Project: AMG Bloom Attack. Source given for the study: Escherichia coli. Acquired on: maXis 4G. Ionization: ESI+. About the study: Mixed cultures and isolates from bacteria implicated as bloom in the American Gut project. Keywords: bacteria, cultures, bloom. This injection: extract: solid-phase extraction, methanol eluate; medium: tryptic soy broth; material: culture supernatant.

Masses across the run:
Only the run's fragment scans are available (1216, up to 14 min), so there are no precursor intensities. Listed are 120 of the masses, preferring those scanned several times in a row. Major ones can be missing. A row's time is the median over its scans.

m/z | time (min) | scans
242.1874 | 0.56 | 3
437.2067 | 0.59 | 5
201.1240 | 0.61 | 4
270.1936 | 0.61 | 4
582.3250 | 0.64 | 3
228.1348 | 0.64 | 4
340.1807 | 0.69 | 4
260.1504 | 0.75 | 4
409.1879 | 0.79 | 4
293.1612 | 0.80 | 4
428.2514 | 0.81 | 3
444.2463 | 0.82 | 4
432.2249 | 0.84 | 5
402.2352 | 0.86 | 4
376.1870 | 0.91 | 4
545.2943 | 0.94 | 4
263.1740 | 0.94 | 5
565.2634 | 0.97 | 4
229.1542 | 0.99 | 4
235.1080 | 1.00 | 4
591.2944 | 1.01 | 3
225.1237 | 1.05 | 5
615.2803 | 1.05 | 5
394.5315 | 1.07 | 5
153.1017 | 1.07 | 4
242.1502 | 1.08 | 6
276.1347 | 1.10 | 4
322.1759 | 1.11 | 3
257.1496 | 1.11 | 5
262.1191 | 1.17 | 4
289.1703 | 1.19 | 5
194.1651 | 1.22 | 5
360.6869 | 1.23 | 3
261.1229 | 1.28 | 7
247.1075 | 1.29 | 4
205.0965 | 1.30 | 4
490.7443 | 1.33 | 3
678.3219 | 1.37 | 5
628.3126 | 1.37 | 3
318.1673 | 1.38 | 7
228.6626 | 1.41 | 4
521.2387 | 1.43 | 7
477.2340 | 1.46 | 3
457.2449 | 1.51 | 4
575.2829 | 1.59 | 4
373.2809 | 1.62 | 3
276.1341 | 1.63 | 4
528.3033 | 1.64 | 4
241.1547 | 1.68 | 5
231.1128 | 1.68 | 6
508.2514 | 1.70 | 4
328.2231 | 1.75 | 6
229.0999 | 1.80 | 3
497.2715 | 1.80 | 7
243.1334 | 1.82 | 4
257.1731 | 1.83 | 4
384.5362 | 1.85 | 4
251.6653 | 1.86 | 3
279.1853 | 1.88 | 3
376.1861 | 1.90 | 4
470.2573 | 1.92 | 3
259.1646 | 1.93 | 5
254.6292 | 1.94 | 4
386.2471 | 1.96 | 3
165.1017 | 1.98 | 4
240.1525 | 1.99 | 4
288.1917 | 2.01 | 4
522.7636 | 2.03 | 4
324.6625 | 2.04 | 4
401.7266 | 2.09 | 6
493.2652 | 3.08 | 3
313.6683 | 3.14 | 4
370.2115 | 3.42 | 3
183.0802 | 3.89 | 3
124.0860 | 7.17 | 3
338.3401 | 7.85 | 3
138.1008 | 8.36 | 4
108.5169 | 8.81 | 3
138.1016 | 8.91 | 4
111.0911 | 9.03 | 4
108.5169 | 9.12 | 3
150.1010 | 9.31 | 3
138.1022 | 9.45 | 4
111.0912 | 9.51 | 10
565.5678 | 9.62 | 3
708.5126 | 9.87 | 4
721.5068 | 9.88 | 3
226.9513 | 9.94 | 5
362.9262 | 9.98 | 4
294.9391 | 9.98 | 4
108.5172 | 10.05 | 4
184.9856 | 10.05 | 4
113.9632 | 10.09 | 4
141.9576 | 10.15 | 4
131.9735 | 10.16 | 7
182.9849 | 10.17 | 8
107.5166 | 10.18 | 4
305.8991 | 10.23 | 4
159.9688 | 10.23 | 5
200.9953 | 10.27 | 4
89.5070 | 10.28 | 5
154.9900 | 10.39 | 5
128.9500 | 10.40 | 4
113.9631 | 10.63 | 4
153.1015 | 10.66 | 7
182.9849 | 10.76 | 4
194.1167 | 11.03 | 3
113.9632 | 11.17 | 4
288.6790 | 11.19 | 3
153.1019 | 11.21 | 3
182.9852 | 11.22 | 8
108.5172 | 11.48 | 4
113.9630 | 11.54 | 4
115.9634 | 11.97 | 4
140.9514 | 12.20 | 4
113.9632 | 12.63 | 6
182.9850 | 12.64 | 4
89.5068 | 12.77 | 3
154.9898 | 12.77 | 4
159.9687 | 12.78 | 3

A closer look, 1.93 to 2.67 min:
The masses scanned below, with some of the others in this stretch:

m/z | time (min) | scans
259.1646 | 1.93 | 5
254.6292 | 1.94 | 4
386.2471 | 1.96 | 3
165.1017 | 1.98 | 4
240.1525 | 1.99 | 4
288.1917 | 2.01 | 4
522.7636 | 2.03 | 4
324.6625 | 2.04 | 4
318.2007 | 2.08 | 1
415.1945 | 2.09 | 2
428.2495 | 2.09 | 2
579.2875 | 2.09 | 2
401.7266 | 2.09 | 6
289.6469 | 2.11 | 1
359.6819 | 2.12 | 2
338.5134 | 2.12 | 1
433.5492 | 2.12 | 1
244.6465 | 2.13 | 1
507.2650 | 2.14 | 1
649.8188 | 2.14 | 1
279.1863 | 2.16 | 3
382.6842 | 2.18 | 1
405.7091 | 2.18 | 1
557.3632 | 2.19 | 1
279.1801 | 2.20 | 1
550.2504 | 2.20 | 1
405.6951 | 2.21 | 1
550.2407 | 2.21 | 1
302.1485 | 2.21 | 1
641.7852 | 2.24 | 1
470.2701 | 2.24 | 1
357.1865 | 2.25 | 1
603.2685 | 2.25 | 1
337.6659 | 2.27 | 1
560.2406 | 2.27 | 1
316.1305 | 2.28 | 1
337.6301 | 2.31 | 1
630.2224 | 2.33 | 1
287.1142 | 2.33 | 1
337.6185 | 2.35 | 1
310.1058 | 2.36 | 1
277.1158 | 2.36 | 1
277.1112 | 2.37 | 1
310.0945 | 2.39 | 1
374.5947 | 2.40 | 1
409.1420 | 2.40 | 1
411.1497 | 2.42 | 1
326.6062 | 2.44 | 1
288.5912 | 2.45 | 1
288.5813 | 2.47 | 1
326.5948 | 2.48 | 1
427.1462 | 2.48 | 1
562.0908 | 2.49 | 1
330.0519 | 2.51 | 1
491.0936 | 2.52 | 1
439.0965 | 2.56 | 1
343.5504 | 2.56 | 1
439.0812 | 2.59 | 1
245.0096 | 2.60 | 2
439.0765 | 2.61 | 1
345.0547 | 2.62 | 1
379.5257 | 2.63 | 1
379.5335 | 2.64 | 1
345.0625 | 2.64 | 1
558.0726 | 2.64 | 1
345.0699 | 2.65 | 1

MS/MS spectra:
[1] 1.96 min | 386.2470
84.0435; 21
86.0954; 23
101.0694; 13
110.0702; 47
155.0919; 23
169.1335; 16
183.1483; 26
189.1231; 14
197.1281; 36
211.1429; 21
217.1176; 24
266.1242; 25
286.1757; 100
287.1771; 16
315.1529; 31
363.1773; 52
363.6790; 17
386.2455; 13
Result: Tentative composition C18H33N4O5+. The selected precursor is its M+1 isotope peak. Estimated probability 0.53.

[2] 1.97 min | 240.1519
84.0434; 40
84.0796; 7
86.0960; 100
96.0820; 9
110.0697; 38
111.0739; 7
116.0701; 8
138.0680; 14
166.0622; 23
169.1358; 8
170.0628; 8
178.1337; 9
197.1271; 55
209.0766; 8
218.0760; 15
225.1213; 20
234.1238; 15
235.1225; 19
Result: Fragments with one fitting formula: 96.0820 C6H10N+, 86.0960 C5H12N+, 84.0796 C5H10N+. Often a marker: 86.0960 (leucine or isoleucine immonium); isomers are possible.

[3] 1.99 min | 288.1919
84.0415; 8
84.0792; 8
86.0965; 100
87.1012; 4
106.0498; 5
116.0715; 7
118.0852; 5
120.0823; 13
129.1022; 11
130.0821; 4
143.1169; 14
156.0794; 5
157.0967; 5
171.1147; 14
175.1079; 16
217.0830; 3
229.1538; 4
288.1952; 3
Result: Ion C13H26N3O4+, likely [M+H]+ of C13H25N3O4; structure open. Estimated probability 0.96. Likely class: Polypeptides.
Annotated peaks:
  m/z 175.1079 C7H15N2O3+
  m/z 157.0967 C7H13N2O2+
  m/z 156.0794 C11H10N+
  m/z 143.1169 C7H15N2O+
  m/z 129.1022 C6H13N2O+
  m/z 118.0852 C5H12NO2+
  m/z 116.0715 C5H10NO2+
  m/z 106.0498 C3H8NO3+
  m/z 86.0965 C5H12N+
  m/z 84.0792 C5H10N+
Possible structures for C13H25N3O4 [M+H]+ (probability):
  Leu-Gly-Val, CC(C)CC(N)C(=O)NCC(=O)NC(C(=O)O)C(C)C: 28%
  Ile-Gly-Val, CCC(C)C(N)C(=O)NCC(=O)NC(C(=O)O)C(C)C: 17%
  something else: 55%

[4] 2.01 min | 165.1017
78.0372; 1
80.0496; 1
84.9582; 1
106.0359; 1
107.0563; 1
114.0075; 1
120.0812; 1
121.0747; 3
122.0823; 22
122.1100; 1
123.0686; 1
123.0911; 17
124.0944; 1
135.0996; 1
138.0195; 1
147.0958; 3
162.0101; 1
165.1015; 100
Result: Ion C9H13N2O+, likely [M+H]+ of C9H12N2O; structure open. Estimated probability 0.97.
Annotated peaks:
  m/z 165.1015 precursor
  m/z 123.0911 C7H11N2+
  m/z 121.0747 C7H9N2+
  m/z 120.0812 C8H10N+
  m/z 80.0496 C5H6N+

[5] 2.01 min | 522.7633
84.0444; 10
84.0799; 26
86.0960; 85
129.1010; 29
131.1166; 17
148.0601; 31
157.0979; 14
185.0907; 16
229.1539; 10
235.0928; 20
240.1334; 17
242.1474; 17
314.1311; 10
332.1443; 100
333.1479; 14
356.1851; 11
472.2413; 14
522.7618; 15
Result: Fragments with one fitting formula: 86.0960 C5H12N+, 84.0799 C5H10N+, 84.0444 C4H6NO+. Often a marker: 86.0960 (leucine or isoleucine immonium), 84.0799 (lysine or pipecolate immonium); isomers are possible.

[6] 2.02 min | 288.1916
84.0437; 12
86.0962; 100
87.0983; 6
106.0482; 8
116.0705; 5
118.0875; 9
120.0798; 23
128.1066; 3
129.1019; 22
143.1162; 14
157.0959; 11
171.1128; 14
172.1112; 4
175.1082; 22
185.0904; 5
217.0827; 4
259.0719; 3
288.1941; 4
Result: Ion C13H26N3O4+, likely [M+H]+ of C13H25N3O4; structure open. Estimated probability 0.97.
Annotated peaks:
  m/z 288.1941 precursor
  m/z 185.0904 C8H13N2O3+
  m/z 175.1082 C7H15N2O3+
  m/z 171.1128 C8H15N2O2+
  m/z 157.0959 C7H13N2O2+
  m/z 143.1162 C7H15N2O+
  m/z 129.1019 C6H13N2O+
  m/z 120.0798 C8H10N+
  m/z 118.0875 C5H12NO2+
  m/z 116.0705 C5H10NO2+
  m/z 106.0482 C3H8NO3+
  m/z 86.0962 C5H12N+
  m/z 84.0437 C4H6NO+
Possible structures for C13H25N3O4 [M+H]+ (probability):
  Leu-Gly-Val, CC(C)CC(N)C(=O)NCC(=O)NC(C(=O)O)C(C)C: 28%
  Ile-Gly-Val, CCC(C)C(N)C(=O)NCC(=O)NC(C(=O)O)C(C)C: 17%
  something else: 55%

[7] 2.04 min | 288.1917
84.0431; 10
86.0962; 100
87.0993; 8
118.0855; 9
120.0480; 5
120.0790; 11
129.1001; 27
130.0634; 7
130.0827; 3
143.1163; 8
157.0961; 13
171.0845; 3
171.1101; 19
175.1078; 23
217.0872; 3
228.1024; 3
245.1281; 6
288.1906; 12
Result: Ion C13H26N3O4+, likely [M+H]+ of C13H25N3O4; structure open. Estimated probability 0.97. Likely class: Polypeptides.
Annotated peaks:
  m/z 288.1906 precursor
  m/z 175.1078 C7H15N2O3+
  m/z 157.0961 C7H13N2O2+
  m/z 143.1163 C7H15N2O+
  m/z 130.0634 C9H8N+
  m/z 120.0790 C8H10N+
  m/z 118.0855 C5H12NO2+
  m/z 86.0962 C5H12N+
  m/z 84.0431 C4H6NO+
Possible structures for C13H25N3O4 [M+H]+ (probability):
  Leu-Gly-Val, CC(C)CC(N)C(=O)NCC(=O)NC(C(=O)O)C(C)C: 28%
  Ile-Gly-Val, CCC(C)C(N)C(=O)NCC(=O)NC(C(=O)O)C(C)C: 17%
  something else: 55%

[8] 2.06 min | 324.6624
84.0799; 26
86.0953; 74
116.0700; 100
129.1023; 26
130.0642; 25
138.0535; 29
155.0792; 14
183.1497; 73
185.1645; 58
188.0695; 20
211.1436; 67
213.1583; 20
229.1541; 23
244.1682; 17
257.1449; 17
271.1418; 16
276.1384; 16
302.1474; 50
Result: Fragments with one fitting formula: 116.0700 C5H10NO2+, 86.0953 C5H12N+, 84.0799 C5H10N+. Often a marker: 86.0953 (leucine or isoleucine immonium), 84.0799 (lysine or pipecolate immonium); isomers are possible.

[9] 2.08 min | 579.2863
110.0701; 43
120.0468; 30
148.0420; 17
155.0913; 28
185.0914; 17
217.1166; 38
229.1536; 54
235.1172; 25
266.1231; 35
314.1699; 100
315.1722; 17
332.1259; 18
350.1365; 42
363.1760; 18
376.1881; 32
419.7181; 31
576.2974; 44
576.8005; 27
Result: Ion C25H39N8O8+, likely [M+H]+ of C25H38N8O8; structure open. Estimated probability 0.75.
Annotated peaks:
  m/z 350.1365 C16H20N3O6+
  m/z 332.1259 C16H18N3O5+
  m/z 185.0914 C8H13N2O3+
  m/z 155.0913 C6H11N4O+
  m/z 110.0701 C5H8N3+

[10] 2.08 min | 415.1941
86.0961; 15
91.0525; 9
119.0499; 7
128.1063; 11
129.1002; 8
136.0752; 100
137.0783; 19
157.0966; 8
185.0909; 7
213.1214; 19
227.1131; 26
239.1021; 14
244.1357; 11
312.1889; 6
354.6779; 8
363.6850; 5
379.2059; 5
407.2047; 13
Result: Ion C19H28N4NaO5+, likely [M+Na]+ of C19H28N4O5; structure open. Another ion of the same compound would help confirm this. Estimated probability 0.82.
Annotated peaks:
  m/z 157.0966 C7H13N2O2+
  m/z 136.0752 C8H10NO+
  m/z 128.1063 C7H14NO+
  m/z 119.0499 C8H7O+
  m/z 86.0961 C5H12N+

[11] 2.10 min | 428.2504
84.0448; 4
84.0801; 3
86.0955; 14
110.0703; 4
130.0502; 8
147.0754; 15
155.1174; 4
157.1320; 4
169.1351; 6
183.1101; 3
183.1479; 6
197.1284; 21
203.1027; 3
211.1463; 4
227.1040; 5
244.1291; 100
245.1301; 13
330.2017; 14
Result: Ion C19H34N5O6+, likely [M+H]+ of C19H33N5O6; structure open. Estimated probability 0.98.
Annotated peaks:
  m/z 330.2017 C15H28N3O5+
  m/z 244.1291 C10H18N3O4+
  m/z 211.1463 C16H19+
  m/z 197.1284 C10H17N2O2+
  m/z 183.1479 C10H19N2O+
  m/z 155.1174 C8H15N2O+
  m/z 147.0754 C5H11N2O3+
  m/z 130.0502 C5H8NO3+
  m/z 86.0955 C5H12N+
Possible structures for C19H33N5O6 [M+H]+ (probability):
  CCC(C)C(NC(=O)C(C)N)C(=O)N1CCCC1C(=O)NC(CCC(N)=O)C(=O)O (in silico): 8%
  CC(C)CC(NC(=O)C(C)N)C(=O)N1CCCC1C(=O)NC(CCC(N)=O)C(=O)O (in silico): 5%
  something else: 87%

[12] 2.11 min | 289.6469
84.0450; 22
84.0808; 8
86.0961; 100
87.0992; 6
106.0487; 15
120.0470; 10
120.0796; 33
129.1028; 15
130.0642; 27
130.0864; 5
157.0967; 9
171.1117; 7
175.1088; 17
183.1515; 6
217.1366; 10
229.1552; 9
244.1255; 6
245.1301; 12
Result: Fragments with one fitting formula: 86.0961 C5H12N+, 84.0808 C5H10N+, 84.0450 C4H6NO+. Often a marker: 86.0961 (leucine or isoleucine immonium), 84.0450 (glutamate or glutamine fragment); isomers are possible.

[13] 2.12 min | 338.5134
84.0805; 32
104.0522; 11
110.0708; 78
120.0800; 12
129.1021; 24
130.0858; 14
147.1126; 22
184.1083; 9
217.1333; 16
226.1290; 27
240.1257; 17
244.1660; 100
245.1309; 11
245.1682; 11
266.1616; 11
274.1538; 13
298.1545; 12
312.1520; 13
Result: Fragments with one fitting formula: 84.0805 C5H10N+. Often a marker: 84.0805 (lysine or pipecolate immonium); isomers are possible.

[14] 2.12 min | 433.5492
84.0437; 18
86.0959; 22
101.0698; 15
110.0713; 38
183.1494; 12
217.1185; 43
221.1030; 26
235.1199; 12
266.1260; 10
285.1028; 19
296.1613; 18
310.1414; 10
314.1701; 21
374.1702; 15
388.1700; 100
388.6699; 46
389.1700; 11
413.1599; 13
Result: Fragments with one fitting formula: 101.0698 C4H9N2O+, 86.0959 C5H12N+. Often a marker: 86.0959 (leucine or isoleucine immonium); isomers are possible.

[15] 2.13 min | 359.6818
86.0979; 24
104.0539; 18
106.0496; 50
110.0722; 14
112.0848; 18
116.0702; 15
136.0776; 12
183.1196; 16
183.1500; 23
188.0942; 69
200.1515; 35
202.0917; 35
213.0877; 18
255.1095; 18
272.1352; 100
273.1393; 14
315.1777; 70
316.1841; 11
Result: Fragments with one fitting formula: 116.0702 C5H10NO2+, 106.0496 C3H8NO3+.

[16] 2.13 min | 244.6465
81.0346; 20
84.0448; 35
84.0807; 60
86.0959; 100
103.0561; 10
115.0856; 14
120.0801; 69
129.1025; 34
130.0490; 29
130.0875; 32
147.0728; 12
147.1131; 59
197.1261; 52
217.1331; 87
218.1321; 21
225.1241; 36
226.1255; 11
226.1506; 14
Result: Unknown.

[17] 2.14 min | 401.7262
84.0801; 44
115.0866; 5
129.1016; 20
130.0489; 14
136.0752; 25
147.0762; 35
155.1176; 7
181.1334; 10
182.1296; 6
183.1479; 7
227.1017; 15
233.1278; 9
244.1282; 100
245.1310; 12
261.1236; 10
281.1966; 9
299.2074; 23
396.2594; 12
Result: Fragments with one fitting formula: 115.0866 C5H11N2O+, 84.0801 C5H10N+. Often a marker: 84.0801 (lysine or pipecolate immonium); isomers are possible.

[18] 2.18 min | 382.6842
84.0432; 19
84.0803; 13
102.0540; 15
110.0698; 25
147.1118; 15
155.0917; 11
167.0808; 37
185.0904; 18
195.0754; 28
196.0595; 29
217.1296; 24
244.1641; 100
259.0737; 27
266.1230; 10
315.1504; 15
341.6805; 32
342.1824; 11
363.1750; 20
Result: Fragments with one fitting formula: 102.0540 C4H8NO2+, 84.0803 C5H10N+.

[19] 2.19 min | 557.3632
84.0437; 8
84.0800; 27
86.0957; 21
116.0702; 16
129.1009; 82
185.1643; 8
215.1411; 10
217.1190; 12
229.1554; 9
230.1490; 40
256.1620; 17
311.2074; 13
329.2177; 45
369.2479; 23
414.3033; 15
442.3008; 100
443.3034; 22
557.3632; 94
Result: [M+H]+ of C26H48N6O7; a weak lead is CCC(C)C(NC(=O)C(NC(=O)C(CCCCN)NC(=O)C(N)C(C)O)C(C)C)C(=O)N1CCCC1C(=O)O or something close to it. Estimated probability 0.51.
Annotated peaks:
  m/z 557.3632 precursor
  m/z 442.3008 C21H40N5O5+
  m/z 414.3033 C20H40N5O4+
  m/z 329.2177 C15H29N4O4+
  m/z 256.1620 C7H22N5O5+
  m/z 230.1490 C10H20N3O3+
  m/z 229.1554 C11H21N2O3+
  m/z 185.1643 C10H21N2O+
  m/z 129.1009 C6H13N2O+
  m/z 116.0702 C5H10NO2+
  m/z 86.0957 C5H12N+
  m/z 84.0800 C5H10N+
  m/z 84.0437 C4H6NO+
Possible structures for C26H48N6O7 [M+H]+ (probability):
  CCC(C)C(NC(=O)C(NC(=O)C(CCCCN)NC(=O)C(N)C(C)O)C(C)C)C(=O)N1CCCC1C(=O)O: 16%
  something else: 84%

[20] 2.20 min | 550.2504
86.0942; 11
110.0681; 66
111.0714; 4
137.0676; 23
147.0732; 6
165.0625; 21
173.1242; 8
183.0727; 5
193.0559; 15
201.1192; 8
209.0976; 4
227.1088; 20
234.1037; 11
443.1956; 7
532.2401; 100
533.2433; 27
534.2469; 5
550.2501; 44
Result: Losses from the precursor: H2O to 532.2401.

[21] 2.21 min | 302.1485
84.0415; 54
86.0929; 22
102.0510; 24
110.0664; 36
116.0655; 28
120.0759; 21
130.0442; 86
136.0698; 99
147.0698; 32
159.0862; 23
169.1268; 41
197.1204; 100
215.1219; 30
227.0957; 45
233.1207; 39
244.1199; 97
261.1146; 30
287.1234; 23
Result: Tentative composition C16H20N3O3+. A better scan would help confirm this. Some main peaks are unassigned, so the spectrum may be mixed.

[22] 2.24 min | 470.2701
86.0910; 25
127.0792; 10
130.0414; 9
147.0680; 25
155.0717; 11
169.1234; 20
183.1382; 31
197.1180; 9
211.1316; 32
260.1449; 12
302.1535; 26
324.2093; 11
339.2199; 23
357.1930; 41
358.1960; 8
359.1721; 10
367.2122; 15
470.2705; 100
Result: Losses from the precursor: C6H10O4 to 324.2093. Fragments with one fitting formula: 169.1234 C10H17O2+.

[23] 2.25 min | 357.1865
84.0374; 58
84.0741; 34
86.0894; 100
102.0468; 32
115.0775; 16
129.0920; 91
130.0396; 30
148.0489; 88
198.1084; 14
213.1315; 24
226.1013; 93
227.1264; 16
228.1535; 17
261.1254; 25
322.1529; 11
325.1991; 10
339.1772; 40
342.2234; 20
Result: Losses from the precursor: H2O to 339.1772. Fragments with one fitting formula: 129.0920 C7H13O2+.

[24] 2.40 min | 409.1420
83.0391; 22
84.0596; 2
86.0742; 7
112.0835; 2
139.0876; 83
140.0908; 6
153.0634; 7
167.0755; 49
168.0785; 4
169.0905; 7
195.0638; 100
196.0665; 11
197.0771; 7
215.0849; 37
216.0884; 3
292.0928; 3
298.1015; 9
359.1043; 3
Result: Candidate ion formulas, none certain: C19H25N2O6S+ 0.10. Fragments with one fitting formula: 139.0876 C7H11N2O+.

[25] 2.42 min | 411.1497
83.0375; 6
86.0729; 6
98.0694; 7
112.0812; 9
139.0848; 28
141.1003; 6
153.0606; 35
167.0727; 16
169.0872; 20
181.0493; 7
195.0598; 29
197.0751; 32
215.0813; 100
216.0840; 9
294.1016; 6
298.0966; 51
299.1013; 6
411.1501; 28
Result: Candidate ion formulas, none certain: C21H23N4O3S+ 0.37; C17H23N4O8+ 0.14.

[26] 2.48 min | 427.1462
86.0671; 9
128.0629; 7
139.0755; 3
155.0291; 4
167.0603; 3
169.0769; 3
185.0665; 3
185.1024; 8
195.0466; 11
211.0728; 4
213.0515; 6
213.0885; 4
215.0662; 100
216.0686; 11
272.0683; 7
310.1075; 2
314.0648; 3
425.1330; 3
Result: Candidate ion formulas, none certain: C17H23N4O9+ 0.12.

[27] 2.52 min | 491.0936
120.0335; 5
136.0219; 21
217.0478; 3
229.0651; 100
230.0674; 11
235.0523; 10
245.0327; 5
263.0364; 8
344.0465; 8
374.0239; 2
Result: Candidate ion formulas, none certain: C22H23N2O7S2+ 0.10.

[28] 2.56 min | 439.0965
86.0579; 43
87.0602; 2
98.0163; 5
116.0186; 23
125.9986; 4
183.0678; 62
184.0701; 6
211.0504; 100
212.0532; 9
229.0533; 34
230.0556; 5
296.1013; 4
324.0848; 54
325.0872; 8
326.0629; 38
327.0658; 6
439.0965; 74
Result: Not annotated.

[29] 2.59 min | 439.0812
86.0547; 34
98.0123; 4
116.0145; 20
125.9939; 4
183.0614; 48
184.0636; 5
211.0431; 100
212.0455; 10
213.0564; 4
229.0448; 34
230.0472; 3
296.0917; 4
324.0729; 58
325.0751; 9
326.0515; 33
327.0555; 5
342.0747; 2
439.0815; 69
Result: Candidate ion formulas, none certain: C18H19N2O9S+ 0.12.

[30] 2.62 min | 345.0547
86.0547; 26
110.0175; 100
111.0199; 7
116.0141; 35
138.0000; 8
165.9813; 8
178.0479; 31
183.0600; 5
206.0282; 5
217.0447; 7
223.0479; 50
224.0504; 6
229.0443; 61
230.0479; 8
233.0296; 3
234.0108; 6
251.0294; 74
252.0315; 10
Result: Candidate ion formulas, none certain: C16H13N2O5S+ 0.20.

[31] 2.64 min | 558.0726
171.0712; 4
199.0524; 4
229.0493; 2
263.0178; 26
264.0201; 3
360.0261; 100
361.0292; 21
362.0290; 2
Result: Candidate ion formulas, none certain: C25H20NO12S+ 0.09.

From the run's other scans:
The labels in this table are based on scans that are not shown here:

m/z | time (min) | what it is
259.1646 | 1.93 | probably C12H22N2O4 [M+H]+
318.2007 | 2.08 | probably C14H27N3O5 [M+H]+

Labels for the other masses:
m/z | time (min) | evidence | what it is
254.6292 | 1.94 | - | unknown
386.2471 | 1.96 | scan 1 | perhaps an isotope peak of C18H33N4O5+
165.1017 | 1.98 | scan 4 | probably C9H12N2O [M+H]+
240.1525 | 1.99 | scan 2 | unknown
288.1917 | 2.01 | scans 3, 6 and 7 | probably C13H25N3O4 [M+H]+
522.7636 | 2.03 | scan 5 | unknown
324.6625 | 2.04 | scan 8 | unknown
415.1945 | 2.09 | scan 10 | probably C19H28N4O5 [M+Na]+
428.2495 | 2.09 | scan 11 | probably C19H33N5O6 [M+H]+
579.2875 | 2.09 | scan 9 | probably C25H38N8O8 [M+H]+
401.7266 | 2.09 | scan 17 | unknown
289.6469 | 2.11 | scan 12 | unknown
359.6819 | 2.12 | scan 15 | unknown
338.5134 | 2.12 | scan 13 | unknown
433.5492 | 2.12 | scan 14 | unknown
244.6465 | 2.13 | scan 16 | unknown
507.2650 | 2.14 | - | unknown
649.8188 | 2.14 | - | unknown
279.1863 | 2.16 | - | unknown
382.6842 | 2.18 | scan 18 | unknown
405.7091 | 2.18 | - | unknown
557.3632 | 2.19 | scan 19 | tentatively CCC(C)C(NC(=O)C(NC(=O)C(CCCCN)NC(=O)C(N)C(C)O)C(C)C)C(=O)N1CCCC1C(=O)O or an isomer, C26H48N6O7 [M+H]+
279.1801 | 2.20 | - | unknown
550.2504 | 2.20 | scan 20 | unknown
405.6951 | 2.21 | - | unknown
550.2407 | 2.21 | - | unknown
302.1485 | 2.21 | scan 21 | tentatively C16H20N3O3+ (the spectrum may be mixed)
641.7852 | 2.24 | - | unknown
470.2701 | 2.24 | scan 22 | unknown
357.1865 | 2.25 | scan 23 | unknown
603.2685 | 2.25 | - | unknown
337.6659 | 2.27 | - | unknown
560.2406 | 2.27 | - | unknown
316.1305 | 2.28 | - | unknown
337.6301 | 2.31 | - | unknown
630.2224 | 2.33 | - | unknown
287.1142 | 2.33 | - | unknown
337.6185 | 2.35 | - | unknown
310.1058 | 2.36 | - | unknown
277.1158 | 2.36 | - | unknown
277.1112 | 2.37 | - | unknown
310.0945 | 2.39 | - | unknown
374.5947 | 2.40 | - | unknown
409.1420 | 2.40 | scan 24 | unknown
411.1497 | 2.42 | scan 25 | unknown
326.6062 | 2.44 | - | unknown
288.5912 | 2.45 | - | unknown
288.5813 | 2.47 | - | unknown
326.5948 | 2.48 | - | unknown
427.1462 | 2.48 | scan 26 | unknown
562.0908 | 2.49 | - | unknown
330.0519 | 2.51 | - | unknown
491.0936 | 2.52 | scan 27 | unknown
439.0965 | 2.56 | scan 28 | unknown
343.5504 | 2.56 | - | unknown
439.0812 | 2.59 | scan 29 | unknown
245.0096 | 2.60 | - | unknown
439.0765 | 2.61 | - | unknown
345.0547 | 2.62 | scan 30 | unknown
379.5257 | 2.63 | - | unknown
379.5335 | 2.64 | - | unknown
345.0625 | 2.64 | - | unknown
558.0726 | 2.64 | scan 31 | unknown
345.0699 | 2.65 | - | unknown